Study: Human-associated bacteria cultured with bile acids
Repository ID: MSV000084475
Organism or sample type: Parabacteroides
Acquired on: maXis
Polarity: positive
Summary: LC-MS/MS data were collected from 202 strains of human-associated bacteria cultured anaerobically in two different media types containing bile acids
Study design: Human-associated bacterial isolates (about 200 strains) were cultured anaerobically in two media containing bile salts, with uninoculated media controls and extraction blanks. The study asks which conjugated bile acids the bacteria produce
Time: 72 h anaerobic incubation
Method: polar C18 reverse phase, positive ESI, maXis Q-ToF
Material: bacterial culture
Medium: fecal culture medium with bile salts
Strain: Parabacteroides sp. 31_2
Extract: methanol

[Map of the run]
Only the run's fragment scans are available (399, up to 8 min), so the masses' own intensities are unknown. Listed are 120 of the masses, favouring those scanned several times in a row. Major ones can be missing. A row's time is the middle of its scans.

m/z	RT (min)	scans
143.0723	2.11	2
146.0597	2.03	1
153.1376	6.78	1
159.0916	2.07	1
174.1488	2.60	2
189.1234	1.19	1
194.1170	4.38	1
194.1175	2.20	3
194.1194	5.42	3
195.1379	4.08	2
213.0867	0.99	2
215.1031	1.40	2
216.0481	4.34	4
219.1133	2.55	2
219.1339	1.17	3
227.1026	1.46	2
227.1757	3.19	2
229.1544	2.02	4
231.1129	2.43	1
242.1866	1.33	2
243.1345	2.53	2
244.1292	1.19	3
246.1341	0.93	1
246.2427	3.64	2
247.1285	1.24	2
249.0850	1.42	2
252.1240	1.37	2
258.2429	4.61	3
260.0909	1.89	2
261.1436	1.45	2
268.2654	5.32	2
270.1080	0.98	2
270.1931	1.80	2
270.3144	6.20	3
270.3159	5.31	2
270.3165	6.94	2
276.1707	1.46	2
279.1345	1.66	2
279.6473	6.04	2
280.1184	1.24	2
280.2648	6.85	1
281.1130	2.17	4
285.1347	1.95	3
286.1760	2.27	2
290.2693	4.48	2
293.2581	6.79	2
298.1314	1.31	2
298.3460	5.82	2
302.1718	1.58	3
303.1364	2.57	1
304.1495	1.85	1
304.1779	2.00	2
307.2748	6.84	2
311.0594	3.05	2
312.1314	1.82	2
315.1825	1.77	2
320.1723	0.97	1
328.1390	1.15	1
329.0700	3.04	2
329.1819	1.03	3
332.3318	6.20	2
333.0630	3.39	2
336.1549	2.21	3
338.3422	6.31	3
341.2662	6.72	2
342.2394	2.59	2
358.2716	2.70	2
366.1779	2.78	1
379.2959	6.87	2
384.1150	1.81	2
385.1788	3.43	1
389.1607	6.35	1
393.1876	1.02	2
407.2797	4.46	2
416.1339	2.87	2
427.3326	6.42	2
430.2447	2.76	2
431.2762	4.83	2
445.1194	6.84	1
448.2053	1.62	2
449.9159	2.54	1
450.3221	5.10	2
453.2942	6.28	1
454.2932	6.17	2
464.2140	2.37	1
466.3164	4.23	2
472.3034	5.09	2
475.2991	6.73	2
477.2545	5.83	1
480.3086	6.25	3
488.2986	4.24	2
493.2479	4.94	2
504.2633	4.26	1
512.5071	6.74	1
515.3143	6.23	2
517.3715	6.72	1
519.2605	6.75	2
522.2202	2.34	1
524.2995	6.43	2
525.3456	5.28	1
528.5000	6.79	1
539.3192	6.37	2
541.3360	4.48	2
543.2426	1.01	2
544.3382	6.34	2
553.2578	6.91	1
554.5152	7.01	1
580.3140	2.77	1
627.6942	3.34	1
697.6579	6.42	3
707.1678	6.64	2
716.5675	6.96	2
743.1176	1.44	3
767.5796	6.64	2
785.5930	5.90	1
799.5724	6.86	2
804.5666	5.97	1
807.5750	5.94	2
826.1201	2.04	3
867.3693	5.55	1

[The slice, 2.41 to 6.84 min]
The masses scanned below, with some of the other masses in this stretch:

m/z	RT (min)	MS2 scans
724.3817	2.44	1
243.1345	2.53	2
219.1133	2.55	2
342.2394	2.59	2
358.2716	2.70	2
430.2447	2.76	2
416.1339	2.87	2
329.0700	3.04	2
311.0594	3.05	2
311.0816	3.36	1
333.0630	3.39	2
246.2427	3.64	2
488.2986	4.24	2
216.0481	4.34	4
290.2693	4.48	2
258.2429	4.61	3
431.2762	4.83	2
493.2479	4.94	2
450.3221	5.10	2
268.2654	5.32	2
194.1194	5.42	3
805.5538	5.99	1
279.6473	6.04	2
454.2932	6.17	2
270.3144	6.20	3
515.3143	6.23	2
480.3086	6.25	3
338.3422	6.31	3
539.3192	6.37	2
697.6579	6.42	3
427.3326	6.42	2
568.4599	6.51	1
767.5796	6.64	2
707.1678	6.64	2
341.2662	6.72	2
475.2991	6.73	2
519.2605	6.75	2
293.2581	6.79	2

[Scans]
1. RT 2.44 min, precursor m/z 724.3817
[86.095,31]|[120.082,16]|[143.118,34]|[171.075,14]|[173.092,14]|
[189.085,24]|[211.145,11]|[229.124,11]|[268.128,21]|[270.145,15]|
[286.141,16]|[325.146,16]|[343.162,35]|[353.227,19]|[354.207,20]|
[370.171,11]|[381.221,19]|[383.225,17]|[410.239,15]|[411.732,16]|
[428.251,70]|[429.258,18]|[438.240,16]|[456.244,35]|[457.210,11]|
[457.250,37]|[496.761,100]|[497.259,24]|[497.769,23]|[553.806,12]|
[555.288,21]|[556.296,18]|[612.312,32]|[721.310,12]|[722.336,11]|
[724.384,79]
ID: Fragments with one fitting formula: 143.118 C7H15N2O+, 86.095 C5H12N+. Possible markers: 86.095 (leucine or isoleucine immonium).

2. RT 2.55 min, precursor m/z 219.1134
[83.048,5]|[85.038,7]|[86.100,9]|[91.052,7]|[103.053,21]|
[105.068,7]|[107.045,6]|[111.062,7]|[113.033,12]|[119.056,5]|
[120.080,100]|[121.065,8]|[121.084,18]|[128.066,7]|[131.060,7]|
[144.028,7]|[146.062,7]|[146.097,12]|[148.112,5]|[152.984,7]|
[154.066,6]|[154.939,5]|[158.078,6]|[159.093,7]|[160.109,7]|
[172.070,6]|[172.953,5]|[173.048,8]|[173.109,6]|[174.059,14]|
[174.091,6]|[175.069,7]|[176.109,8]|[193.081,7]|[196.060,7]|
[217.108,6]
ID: Likely formula C12H14N2O2 ([M+H]+, ion C12H15N2O2+). Estimated probability 0.76.
Peaks: 83.048 C5H7O+; 120.080 C8H10N+; 121.065 C8H9O+; 131.060 C8H7N2+; 148.112 C10H14N+; 174.091 C11H12NO+

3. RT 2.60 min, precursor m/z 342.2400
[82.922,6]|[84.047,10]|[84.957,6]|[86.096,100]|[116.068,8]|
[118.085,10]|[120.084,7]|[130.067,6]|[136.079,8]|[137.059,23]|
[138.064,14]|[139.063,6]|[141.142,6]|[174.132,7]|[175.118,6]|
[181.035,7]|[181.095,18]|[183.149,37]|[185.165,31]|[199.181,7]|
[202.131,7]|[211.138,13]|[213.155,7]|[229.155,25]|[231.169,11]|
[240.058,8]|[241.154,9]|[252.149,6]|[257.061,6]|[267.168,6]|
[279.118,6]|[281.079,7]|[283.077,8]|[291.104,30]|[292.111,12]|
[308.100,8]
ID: Likely formula C17H31N3O4 ([M+H]+, ion C17H32N3O4+). This scan alone may not settle the call. Estimated probability 0.79.
Peaks: 86.096 C5H12N+; 137.059 C8H9O2+; 183.149 C10H19N2O+; 185.165 C10H21N2O+; 199.181 C11H23N2O+; 229.155 C11H21N2O3+; 231.169 C11H23N2O3+; 241.154 C12H21N2O3+; 267.168 C14H23N2O3+
Chance of each structure for C17H31N3O4 [M+H]+: Ile-Ile-Pro, CCC(C)C(N)C(=O)NC(C(=O)N1CCCC1C(=O)O)C(C)CC: 7%; diprotin A, CCC(C)C(N)C(=O)N1CCCC1C(=O)NC(C(=O)O)C(C)CC: 5%; Ile-Leu-Pro, CCC(C)C(N)C(=O)NC(CC(C)C)C(=O)N1CCCC1C(=O)O: 5%; Leu-Leu-Pro, CC(C)CC(N)C(=O)NC(CC(C)C)C(=O)N1CCCC1C(=O)O: 4%; Leu-Ile-Pro, CCC(C)C(NC(=O)C(N)CC(C)C)C(=O)N1CCCC1C(=O)O: 3%; something else: 76%

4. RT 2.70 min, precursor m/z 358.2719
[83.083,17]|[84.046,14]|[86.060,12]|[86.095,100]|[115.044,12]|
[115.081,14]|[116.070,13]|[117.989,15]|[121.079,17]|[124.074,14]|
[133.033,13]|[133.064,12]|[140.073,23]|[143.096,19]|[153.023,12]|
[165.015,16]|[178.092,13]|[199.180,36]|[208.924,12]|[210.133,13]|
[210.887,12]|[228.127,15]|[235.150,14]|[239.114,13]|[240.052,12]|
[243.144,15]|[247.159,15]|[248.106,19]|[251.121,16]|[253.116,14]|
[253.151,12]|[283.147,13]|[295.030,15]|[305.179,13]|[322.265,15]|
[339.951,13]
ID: Ion formula probably C18H36N3O4+. This scan alone may not settle the call. Much of the strong signal is not assigned to this ion.

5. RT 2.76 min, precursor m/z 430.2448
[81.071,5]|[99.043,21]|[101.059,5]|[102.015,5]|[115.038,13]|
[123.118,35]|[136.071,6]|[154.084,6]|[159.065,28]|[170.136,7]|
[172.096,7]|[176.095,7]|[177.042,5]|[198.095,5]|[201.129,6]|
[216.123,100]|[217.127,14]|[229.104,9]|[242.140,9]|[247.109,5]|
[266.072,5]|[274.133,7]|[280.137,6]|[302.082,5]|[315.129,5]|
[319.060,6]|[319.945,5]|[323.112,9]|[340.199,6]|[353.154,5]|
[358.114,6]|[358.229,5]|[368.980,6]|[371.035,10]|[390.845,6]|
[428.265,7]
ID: Ion formula probably C21H36NO8+. This scan alone may not settle the call. Estimated probability 0.78.
Peaks: 81.071 C6H9+; 99.043 C5H7O2+; 101.059 C5H9O2+; 115.038 C5H7O3+; 159.065 C7H11O4+; 172.096 C8H14NO3+; 216.123 C10H18NO4+; 280.137 C11H22NO7+

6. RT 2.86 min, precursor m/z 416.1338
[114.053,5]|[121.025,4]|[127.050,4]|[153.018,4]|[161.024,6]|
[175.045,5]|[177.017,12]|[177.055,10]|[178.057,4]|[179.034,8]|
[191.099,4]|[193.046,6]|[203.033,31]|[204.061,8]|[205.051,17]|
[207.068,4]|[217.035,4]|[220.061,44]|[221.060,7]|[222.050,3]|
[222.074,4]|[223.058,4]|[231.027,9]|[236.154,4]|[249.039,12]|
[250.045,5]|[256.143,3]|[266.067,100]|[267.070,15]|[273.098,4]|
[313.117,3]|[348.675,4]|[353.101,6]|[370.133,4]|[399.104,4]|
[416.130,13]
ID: Unassigned.

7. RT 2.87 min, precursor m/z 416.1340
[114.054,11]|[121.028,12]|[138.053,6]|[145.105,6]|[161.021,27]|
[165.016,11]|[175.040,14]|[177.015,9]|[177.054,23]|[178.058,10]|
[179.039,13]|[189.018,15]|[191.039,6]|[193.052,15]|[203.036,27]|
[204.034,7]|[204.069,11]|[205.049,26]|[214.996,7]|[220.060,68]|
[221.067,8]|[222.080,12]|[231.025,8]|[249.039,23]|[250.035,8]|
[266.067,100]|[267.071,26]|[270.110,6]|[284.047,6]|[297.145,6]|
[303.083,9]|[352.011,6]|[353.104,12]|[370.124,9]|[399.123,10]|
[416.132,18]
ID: Fragments with one fitting formula: 114.054 C5H8NO2+. Formula candidates: C13H26N3O10S+, score 0.12.

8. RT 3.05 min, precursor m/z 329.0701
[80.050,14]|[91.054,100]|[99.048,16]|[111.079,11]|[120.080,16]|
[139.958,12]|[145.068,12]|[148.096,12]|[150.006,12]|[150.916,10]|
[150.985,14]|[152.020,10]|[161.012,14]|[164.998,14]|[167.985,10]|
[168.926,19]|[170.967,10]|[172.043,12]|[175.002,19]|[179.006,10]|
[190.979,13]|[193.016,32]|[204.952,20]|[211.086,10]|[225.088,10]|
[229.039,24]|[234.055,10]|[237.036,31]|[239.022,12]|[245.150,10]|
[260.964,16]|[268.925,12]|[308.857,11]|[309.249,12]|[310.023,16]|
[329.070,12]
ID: Fragments with one fitting formula: 120.080 C8H10N+, 91.054 C7H7+. Possible markers: 120.080 (phenylalanine immonium), 91.054 (benzyl or tropylium).

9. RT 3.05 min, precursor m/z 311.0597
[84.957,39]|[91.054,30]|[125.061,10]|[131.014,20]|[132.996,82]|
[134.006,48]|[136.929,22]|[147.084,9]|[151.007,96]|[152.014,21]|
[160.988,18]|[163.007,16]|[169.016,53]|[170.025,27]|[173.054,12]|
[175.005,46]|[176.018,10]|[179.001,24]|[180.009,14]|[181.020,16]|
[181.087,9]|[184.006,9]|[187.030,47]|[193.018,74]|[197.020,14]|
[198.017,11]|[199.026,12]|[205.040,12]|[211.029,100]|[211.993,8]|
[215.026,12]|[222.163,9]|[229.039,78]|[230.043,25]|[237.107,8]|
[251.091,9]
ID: Probably not a sample metabolite as such: calcium adduct ion, CaC13H18NO3Cl+. Estimated probability 0.50.

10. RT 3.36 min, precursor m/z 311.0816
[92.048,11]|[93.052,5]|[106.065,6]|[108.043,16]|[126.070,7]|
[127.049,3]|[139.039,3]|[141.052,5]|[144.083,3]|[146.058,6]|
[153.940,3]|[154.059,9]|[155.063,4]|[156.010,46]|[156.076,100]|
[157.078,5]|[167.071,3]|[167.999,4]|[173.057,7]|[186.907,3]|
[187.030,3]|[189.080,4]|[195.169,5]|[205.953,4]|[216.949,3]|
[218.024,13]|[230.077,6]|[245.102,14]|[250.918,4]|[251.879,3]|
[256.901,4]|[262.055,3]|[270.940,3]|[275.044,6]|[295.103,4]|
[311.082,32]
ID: [M+H]+ of C12H14N4O4S, probably Sulfadimethoxine, COc1cc(NS(=O)(=O)c2ccc(N)cc2)nc(OC)n1. Estimated probability 0.75.
Peaks: 92.048 C6H6N+ (piece *c1ccc(N)cc1); 106.065 C7H8N+; 108.043 C6H6NO+; 156.010 C6H6NO2S+ (piece *S(=O)(=O)c1ccc(N)cc1); 156.076 C6H10N3O2+ (piece *Nc1cc(OC)nc(OC)n1); 218.024 C9H6N4OS+•; 245.102 C12H13N4O2+; 311.082 C12H15N4O4S+ (precursor)
Chance of each structure for C12H14N4O4S [M+H]+: Sulfadimethoxine, COc1cc(NS(=O)(=O)c2ccc(N)cc2)nc(OC)n1: 75%; sulphamoprine, COc1cc(OC)nc(NS(=O)(=O)c2ccc(N)cc2)n1: 9%; Sulfadoxine, COc1ncnc(NS(=O)(=O)c2ccc(N)cc2)c1OC: 5%; something else: 11%

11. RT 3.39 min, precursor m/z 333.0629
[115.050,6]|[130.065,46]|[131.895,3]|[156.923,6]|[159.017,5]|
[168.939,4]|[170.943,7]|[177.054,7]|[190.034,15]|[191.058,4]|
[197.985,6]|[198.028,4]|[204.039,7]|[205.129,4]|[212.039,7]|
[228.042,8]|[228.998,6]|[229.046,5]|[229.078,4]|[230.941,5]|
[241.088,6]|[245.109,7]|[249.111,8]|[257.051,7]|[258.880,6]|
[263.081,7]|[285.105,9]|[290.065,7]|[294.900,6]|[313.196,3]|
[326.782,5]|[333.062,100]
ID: Elutes with scan 10, and together they fit one molecule, C12H14N4O4S, as [M+H]+ there and [M+Na]+ here. The ion is then C12H14N4NaO4S+.

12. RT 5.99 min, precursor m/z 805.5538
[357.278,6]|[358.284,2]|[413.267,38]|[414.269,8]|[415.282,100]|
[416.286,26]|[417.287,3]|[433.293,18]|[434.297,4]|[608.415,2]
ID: Ion formula probably C48H78NaO8+. Estimated probability 0.64. Class: Steroids and steroid derivatives.
Peaks: 357.278 C24H37O2+
Chance of each structure for C48H78O8 [M+Na]+: CC(CCC(=O)OC1CCC2(C)C(C1)CC(O)C1C2CC(O)C2(C)C(C(C)CCC(=O)O)CCC12)C1CCC2C3CCC4CC(O)CCC4(C)C3CC(O)C12C: 13%; CC(CCC(=O)OC1CCC2(C)C(C1)CC(O)C1C2CC(O)C2(C)C(C(C)CCC(=O)O)CCC12)C1CCC2C3C(O)CC4CC(O)CCC4(C)C3CCC12C: 11%; something else: 76%

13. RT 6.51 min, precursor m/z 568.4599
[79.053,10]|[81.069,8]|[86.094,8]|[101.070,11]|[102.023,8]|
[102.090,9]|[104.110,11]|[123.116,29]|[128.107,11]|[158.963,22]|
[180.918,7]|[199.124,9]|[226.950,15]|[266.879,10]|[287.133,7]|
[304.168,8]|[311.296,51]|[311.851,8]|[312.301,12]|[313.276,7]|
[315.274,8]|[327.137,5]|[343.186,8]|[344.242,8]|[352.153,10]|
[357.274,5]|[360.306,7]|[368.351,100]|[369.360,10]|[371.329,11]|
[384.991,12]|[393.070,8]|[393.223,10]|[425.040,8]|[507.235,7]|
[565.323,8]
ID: Ion formula probably C33H62NO6+. This scan alone may not settle the call.

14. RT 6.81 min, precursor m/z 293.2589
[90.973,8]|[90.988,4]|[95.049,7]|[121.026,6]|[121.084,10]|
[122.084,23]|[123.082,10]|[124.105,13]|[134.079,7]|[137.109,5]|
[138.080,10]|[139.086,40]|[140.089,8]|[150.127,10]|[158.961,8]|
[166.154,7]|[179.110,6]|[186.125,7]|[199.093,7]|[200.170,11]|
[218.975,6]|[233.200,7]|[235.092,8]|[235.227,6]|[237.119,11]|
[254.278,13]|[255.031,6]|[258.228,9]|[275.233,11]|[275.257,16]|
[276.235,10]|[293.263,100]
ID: Fragments with one fitting formula: 150.127 C10H16N+, 95.049 C6H7O+.

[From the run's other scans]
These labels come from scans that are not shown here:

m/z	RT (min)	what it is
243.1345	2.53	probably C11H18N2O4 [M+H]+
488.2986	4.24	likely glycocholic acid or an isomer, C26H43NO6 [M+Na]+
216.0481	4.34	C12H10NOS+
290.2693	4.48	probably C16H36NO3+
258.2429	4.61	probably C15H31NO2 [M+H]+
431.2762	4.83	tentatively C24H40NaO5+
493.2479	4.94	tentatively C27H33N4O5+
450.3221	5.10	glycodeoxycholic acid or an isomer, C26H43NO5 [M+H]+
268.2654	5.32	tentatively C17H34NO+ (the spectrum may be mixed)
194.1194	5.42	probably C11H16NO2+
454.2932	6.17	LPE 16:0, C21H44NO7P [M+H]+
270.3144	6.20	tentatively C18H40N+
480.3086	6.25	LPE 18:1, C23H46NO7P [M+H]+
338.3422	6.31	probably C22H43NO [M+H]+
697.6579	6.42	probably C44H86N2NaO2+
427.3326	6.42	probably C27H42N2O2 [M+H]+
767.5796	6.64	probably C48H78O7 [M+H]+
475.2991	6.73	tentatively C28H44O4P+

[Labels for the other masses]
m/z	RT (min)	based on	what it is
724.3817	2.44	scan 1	not assigned
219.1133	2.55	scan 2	probably C12H14N2O2 [M+H]+
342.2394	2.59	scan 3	probably C17H31N3O4 [M+H]+
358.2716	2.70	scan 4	tentatively C18H36N3O4+ (the spectrum may be mixed)
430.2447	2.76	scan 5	tentatively C21H36NO8+
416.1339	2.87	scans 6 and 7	not assigned
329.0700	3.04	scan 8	not assigned
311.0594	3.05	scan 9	probably a calcium adduct ion
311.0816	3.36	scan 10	likely Sulfadimethoxine, C12H14N4O4S [M+H]+, often an added standard
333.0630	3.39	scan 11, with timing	probably [M+Na]+ of the molecule that gives 311.0816 (likely Sulfadimethoxine), often an added standard
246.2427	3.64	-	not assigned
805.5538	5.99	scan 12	tentatively C48H78NaO8+
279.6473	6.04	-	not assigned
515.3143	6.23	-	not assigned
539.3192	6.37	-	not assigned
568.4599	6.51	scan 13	tentatively C33H62NO6+
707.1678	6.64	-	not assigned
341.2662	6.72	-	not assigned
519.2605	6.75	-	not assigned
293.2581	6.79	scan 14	not assigned

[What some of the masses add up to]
- At 3.36 min, 2 masses probably come from one molecule, likely Sulfadimethoxine (C12H14N4O4S), often an added standard: 311.0816 [M+H]+ and 333.0630 [M+Na]+.